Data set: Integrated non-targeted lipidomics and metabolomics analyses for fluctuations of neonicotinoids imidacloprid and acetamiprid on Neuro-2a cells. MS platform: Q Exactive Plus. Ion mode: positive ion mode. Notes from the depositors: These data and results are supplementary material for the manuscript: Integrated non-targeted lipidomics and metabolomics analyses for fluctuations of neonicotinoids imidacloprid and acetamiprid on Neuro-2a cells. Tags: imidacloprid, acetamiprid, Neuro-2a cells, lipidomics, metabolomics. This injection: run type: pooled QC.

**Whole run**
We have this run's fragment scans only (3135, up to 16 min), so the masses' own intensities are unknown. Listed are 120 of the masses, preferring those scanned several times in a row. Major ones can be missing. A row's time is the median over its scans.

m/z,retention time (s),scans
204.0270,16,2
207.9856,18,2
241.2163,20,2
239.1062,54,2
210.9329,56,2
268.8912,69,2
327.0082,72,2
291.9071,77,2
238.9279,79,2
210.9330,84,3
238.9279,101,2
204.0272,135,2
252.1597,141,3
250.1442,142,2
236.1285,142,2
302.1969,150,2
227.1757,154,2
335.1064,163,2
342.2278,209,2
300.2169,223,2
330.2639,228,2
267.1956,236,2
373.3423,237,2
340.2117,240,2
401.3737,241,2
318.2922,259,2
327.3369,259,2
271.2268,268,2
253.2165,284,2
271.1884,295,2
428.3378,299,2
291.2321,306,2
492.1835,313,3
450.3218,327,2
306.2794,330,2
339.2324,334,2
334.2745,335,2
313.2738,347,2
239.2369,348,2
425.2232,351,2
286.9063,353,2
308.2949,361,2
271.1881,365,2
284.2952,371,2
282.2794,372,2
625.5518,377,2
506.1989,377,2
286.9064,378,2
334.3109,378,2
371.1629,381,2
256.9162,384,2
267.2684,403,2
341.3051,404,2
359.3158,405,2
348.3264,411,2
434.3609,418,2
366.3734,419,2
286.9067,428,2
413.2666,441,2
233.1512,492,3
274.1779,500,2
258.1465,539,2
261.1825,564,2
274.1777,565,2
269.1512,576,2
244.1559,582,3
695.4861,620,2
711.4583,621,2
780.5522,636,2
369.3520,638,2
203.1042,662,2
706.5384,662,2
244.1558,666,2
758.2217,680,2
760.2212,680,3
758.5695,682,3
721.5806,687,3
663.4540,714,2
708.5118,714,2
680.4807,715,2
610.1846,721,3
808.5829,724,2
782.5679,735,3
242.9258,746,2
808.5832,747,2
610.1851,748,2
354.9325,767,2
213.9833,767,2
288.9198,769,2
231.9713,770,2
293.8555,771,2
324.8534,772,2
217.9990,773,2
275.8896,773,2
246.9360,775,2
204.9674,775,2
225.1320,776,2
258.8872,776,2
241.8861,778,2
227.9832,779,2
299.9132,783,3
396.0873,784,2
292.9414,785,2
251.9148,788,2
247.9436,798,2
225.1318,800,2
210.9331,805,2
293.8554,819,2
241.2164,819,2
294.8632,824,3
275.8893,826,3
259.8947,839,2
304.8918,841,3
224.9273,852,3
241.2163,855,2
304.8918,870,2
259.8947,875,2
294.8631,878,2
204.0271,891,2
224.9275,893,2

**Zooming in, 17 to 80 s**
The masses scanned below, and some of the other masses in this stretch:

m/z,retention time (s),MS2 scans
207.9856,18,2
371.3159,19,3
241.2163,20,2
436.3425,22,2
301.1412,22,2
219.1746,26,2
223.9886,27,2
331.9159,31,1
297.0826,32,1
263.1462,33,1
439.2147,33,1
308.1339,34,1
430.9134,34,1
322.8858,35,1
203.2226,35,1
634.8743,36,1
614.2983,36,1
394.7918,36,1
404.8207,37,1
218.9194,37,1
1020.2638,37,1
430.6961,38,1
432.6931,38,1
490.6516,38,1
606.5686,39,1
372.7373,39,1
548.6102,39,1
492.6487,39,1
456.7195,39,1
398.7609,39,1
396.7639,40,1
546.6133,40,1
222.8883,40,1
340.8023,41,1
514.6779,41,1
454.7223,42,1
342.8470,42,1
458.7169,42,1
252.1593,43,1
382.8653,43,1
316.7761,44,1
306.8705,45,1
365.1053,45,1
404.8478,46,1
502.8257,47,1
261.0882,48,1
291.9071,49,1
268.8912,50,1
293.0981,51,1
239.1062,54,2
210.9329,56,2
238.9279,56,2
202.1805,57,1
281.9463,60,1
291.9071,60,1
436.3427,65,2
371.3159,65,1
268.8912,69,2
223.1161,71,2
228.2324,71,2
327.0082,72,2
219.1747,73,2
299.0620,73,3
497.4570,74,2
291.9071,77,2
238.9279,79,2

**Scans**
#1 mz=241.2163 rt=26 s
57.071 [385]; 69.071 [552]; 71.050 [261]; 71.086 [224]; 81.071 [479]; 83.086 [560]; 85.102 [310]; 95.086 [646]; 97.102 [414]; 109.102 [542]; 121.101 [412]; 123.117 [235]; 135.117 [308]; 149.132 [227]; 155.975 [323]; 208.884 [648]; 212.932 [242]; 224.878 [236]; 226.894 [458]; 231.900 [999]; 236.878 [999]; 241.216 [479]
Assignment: Ion formula C15H29O2+; adduct and structure open.
Fragment ions: 241.216 = C15H29O2+ precursor; 123.117 = C9H15+; 121.101 = C9H13+; 109.102 = C8H13+; 97.102 = C7H13+; 95.086 = C7H11+; 85.102 = C6H13+; 83.086 = C6H11+; 81.071 = C6H9+; 71.086 = C5H11+; 71.050 = C4H7O+; 69.071 = C5H9+; 57.071 = C4H9+

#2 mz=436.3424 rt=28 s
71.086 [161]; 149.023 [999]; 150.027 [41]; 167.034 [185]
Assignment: Likely formula C26H42O4 ([M+NH4]+, ion C26H46NO4+). Class: Benzene and substituted derivatives.
Fragment ions: 167.034 = C8H7O4+; 149.023 = C8H5O3+; 71.086 = C5H11+
Candidates for C26H42O4 [M+NH4]+, with the chance of each: 11% Dinonyl phthalate, CCCCCCCCCOC(=O)c1ccccc1C(=O)OCCCCCCCCC; 5% Octyl decyl phthalate, CCCCCCCCCCOC(=O)c1ccccc1C(=O)OCCCCCCCC; 4% 1-O-heptyl 2-O-undecyl benzene-1,2-dicarboxylate, CCCCCCCCCCCOC(=O)c1ccccc1C(=O)OCCCCCCC; 3% bis(2-ethylheptyl) benzene-1,2-dicarboxylate, CCCCCC(CC)COC(=O)c1ccccc1C(=O)OCC(CC)CCCCC; 77% not listed

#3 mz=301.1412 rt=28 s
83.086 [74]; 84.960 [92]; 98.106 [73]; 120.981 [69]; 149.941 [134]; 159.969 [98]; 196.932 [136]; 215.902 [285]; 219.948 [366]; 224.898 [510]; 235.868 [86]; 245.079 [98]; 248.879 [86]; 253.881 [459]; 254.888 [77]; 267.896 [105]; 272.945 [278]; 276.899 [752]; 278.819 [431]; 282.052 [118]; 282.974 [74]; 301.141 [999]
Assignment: Ion formula probably C16H22NaO4+. This ion alone may not settle the call.

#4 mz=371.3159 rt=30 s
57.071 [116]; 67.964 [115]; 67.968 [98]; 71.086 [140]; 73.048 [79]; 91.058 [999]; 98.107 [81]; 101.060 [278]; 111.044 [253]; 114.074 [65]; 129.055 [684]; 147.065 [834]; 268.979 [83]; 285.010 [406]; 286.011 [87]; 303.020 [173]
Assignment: Ion formula C22H43O4+; adduct and structure open. Class: Fatty Acyls.
Fragment ions: 147.065 = C6H11O4+; 129.055 = C6H9O3+; 111.044 = C6H7O2+; 101.060 = C5H9O2+; 71.086 = C5H11+; 57.071 = C4H9+

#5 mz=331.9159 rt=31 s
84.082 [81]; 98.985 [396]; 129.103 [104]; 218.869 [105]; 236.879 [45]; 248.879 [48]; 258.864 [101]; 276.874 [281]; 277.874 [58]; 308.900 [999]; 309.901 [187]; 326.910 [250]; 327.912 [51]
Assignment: Small ions: 129.103 C6H13N2O+, 84.082 C5H10N+.

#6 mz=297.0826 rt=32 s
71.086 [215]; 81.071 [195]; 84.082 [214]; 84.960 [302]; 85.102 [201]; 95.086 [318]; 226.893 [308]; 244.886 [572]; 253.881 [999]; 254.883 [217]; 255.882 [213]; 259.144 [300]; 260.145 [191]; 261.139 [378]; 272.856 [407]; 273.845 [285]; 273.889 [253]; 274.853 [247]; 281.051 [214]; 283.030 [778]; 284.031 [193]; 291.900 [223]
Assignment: Small ions: 95.086 C7H11+, 85.102 C6H13+, 84.082 C5H10N+, 81.071 C6H9+, 71.086 C5H11+. Possible markers: 84.082 (lysine or pipecolate immonium).

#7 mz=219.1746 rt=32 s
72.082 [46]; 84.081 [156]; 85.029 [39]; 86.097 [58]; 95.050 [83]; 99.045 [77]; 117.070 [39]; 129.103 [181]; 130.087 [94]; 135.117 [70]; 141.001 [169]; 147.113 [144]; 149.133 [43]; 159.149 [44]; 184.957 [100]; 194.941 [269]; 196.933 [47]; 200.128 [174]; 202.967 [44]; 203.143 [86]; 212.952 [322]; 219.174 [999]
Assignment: Small ions: 149.133 C11H17+, 135.117 C10H15+, 117.070 C9H9+, 95.050 C6H7O+.

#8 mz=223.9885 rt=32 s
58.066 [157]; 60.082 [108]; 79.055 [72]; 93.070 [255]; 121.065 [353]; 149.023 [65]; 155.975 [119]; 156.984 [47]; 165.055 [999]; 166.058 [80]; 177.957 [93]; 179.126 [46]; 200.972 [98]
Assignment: Unknown.

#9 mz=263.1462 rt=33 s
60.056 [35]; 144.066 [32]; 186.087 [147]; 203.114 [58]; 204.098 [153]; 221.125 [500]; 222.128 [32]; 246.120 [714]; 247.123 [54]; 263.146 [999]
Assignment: [M+H]+ of C8H18N6O4; best candidate, uncertain: Streptidine, NC(N)=NC1C(O)C(O)C(O)C(N=C(N)N)C1O. Class: Organooxygen compounds.
Fragment ions: 263.146 = C8H19N6O4+ precursor; 246.120 = C8H16N5O4+ (loss of NH3); 221.125 = C7H17N4O4+ (loss of CH2N2); 204.098 = C7H14N3O4+ (loss of CH5N3); 203.114 = C7H15N4O3+ (loss of CH4N2O); 186.087 = C7H12N3O3+ (loss of CH7N3O)
Candidates for C8H18N6O4 [M+H]+, with the chance of each: 54% Streptidine, NC(N)=NC1C(O)C(O)C(O)C(N=C(N)N)C1O; 5% NN=CNC1C(O)C(O)C(O)C(N=C(N)N)C1O; 41% not listed

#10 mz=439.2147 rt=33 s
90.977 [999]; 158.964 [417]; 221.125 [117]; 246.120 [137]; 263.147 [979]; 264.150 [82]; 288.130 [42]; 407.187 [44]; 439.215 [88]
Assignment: Ion formula C15H31N6O9+; adduct and structure open. A better scan would help confirm this. Some main peaks are unassigned, so the spectrum may be mixed.

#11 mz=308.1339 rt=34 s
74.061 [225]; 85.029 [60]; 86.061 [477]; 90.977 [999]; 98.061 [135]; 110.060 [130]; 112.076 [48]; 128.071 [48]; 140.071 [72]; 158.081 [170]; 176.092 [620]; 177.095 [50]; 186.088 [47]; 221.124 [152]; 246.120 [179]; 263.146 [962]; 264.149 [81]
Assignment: Ion formula probably C12H22NO8+. The call may need more than this one scan.

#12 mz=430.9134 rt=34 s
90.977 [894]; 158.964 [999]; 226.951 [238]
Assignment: Reads as salt cluster ion.

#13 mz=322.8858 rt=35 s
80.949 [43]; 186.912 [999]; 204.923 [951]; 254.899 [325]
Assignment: Reads as inorganic or metal-containing ion.

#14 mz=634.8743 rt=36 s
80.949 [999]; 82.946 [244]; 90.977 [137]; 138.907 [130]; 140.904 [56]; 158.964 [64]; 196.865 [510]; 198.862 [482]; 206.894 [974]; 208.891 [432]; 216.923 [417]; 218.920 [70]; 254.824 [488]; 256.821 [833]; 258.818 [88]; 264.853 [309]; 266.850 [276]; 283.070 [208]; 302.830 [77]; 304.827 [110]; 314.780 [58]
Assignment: Reads as salt cluster ion.

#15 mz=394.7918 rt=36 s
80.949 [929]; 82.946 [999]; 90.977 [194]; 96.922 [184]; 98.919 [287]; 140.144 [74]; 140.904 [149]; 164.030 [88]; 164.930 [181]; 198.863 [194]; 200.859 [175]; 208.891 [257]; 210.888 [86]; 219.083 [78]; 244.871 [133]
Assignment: Reads as inorganic or metal-containing ion.

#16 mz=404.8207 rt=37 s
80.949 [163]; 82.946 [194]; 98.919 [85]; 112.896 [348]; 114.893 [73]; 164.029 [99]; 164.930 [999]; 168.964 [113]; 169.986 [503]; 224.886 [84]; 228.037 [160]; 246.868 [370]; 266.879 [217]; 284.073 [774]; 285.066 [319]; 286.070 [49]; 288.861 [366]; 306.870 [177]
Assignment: Reads as inorganic or metal-containing ion.

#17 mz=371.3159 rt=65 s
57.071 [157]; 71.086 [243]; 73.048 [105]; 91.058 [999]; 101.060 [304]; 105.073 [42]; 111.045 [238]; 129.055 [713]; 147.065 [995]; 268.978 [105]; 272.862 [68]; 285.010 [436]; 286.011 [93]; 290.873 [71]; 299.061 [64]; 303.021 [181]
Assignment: Ion formula C22H43O4+; adduct and structure open. Class: Fatty Acyls.
Fragment ions: 147.065 = C6H11O4+; 129.055 = C6H9O3+; 111.045 = C6H7O2+; 101.060 = C5H9O2+; 71.086 = C5H11+; 57.071 = C4H9+

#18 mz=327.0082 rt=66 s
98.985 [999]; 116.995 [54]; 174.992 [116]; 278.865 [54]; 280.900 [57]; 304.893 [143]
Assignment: Ion formula C9H19Cl3O4P+; adduct and structure open.

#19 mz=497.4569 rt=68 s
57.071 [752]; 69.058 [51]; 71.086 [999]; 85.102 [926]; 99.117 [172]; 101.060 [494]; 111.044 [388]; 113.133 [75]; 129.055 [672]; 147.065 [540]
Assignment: Ion formula C31H61O4+; adduct and structure open. Class: Fatty Acyls. A better scan would help confirm this.
Fragment ions: 147.065 = C6H11O4+; 129.055 = C6H9O3+; 113.133 = C8H17+; 111.044 = C6H7O2+; 101.060 = C5H9O2+; 99.117 = C7H15+; 85.102 = C6H13+; 71.086 = C5H11+; 57.071 = C4H9+

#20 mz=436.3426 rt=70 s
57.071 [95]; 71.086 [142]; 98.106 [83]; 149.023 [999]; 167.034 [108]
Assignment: Likely formula C26H42O4 ([M+NH4]+, ion C26H46NO4+). Class: Benzene and substituted derivatives.
Fragment ions: 167.034 = C8H7O4+; 149.023 = C8H5O3+; 71.086 = C5H11+; 57.071 = C4H9+
Candidates for C26H42O4 [M+NH4]+, with the chance of each: 11% Dinonyl phthalate, CCCCCCCCCOC(=O)c1ccccc1C(=O)OCCCCCCCCC; 5% Octyl decyl phthalate, CCCCCCCCCCOC(=O)c1ccccc1C(=O)OCCCCCCCC; 4% 1-O-heptyl 2-O-undecyl benzene-1,2-dicarboxylate, CCCCCCCCCCCOC(=O)c1ccccc1C(=O)OCCCCCCC; 3% bis(2-ethylheptyl) benzene-1,2-dicarboxylate, CCCCCC(CC)COC(=O)c1ccccc1C(=O)OCC(CC)CCCCC; 77% not listed

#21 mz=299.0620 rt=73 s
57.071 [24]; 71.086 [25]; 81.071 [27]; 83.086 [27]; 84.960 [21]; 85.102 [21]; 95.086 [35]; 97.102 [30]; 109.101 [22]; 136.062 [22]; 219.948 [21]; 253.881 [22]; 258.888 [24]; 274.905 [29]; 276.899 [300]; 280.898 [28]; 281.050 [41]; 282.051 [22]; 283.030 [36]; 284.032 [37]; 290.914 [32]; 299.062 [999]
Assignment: Small ions: 136.062 C5H6N5+, 97.102 C7H13+, 95.086 C7H11+, 85.102 C6H13+, 83.086 C6H11+, 81.071 C6H9+, 71.086 C5H11+, 57.071 C4H9+.

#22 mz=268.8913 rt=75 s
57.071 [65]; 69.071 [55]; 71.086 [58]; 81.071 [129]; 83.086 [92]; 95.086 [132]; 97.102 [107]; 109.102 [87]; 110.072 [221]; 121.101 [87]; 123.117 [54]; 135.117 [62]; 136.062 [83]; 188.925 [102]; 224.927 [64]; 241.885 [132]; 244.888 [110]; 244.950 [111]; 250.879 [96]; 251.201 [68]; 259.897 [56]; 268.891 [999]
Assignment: Losses from the precursor: HPO3 to 188.925.

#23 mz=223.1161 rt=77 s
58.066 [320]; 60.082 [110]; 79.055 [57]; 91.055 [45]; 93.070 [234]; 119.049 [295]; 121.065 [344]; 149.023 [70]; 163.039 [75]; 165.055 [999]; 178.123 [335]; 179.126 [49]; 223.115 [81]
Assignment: Ion formula probably C12H16NO3+. What was isolated is the M+1 isotope of that ion.

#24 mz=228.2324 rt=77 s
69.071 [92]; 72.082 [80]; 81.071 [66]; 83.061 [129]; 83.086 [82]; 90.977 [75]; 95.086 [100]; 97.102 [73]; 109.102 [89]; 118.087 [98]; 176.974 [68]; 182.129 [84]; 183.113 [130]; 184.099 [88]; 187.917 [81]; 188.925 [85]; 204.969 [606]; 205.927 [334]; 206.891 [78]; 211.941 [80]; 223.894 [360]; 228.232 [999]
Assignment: Likely formula C14H26O ([M+NH4]+, ion C14H30NO+). Some main peaks are unassigned, so the spectrum may be mixed.

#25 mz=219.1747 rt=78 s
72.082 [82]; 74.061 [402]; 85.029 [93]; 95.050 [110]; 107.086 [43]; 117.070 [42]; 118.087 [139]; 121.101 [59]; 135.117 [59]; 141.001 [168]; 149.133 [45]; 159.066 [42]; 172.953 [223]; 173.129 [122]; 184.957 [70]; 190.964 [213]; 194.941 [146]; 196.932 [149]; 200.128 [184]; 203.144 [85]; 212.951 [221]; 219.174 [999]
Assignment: Ion formula probably C15H23O+. A better scan would help confirm this. Some main peaks are unassigned, so the spectrum may be mixed.

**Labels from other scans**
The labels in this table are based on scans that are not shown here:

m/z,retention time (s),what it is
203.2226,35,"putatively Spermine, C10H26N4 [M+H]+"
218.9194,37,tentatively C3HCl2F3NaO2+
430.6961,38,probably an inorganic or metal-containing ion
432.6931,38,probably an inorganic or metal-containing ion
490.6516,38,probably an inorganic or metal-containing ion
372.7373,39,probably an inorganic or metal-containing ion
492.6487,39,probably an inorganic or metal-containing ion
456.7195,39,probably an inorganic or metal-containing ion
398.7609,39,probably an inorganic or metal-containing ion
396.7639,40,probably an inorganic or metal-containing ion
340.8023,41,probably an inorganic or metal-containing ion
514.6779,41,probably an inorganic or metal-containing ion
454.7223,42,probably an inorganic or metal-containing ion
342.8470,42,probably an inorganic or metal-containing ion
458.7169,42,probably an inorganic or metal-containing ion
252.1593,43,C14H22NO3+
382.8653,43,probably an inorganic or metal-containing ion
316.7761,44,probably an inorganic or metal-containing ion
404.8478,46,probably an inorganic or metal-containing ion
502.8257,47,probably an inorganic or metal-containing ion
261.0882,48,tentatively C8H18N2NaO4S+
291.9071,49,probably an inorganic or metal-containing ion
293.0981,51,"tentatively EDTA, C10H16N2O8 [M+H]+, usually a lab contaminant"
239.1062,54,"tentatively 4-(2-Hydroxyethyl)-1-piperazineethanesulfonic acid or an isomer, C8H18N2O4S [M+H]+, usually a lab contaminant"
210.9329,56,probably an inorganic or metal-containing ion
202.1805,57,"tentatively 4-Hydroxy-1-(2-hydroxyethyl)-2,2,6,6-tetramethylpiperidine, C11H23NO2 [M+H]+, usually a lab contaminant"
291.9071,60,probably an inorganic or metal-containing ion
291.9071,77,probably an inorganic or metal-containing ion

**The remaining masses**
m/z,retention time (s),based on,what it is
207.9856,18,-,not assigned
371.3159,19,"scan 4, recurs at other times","C22H43O4+ (perhaps background, or a peak's tail)"
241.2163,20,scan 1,C15H29O2+
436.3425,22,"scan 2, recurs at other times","probably C26H42O4 [M+NH4]+ (perhaps background, or a peak's tail)"
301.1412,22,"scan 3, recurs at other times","tentatively C16H22NaO4+ (perhaps background, or a peak's tail)"
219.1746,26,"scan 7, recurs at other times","not assigned (perhaps background, or a peak's tail)"
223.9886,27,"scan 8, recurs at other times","not assigned (perhaps background, or a peak's tail)"
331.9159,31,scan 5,not assigned
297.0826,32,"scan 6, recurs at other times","not assigned (perhaps background, or a peak's tail)"
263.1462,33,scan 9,"tentatively Streptidine, C8H18N6O4 [M+H]+"
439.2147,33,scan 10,probably C15H31N6O9+ (the spectrum may be mixed)
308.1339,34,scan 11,tentatively C12H22NO8+
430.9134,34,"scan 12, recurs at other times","probably a salt cluster ion (perhaps background, or a peak's tail)"
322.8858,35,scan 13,probably an inorganic or metal-containing ion
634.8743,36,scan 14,probably a salt cluster ion
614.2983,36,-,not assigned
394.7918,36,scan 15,probably an inorganic or metal-containing ion
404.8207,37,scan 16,probably an inorganic or metal-containing ion
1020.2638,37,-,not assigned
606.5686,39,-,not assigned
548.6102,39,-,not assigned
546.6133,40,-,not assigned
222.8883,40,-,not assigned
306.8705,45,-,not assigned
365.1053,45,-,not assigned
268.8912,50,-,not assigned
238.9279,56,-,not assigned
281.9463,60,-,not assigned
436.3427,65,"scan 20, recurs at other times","probably C26H42O4 [M+NH4]+ (perhaps background, or a peak's tail)"
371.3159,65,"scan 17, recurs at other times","C22H43O4+ (perhaps background, or a peak's tail)"
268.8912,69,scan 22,not assigned
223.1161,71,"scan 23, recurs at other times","perhaps an isotope peak of C12H16NO3+ (perhaps background, or a peak's tail)"
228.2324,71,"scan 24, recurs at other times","probably C14H26O [M+NH4]+ (the spectrum may be mixed) (perhaps background, or a peak's tail)"
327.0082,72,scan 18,probably C9H19Cl3O4P+
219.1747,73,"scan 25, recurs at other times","tentatively C15H23O+ (the spectrum may be mixed) (perhaps background, or a peak's tail)"
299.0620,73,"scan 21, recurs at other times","not assigned (perhaps background, or a peak's tail)"
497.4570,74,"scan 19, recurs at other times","probably C31H61O4+ (perhaps background, or a peak's tail)"
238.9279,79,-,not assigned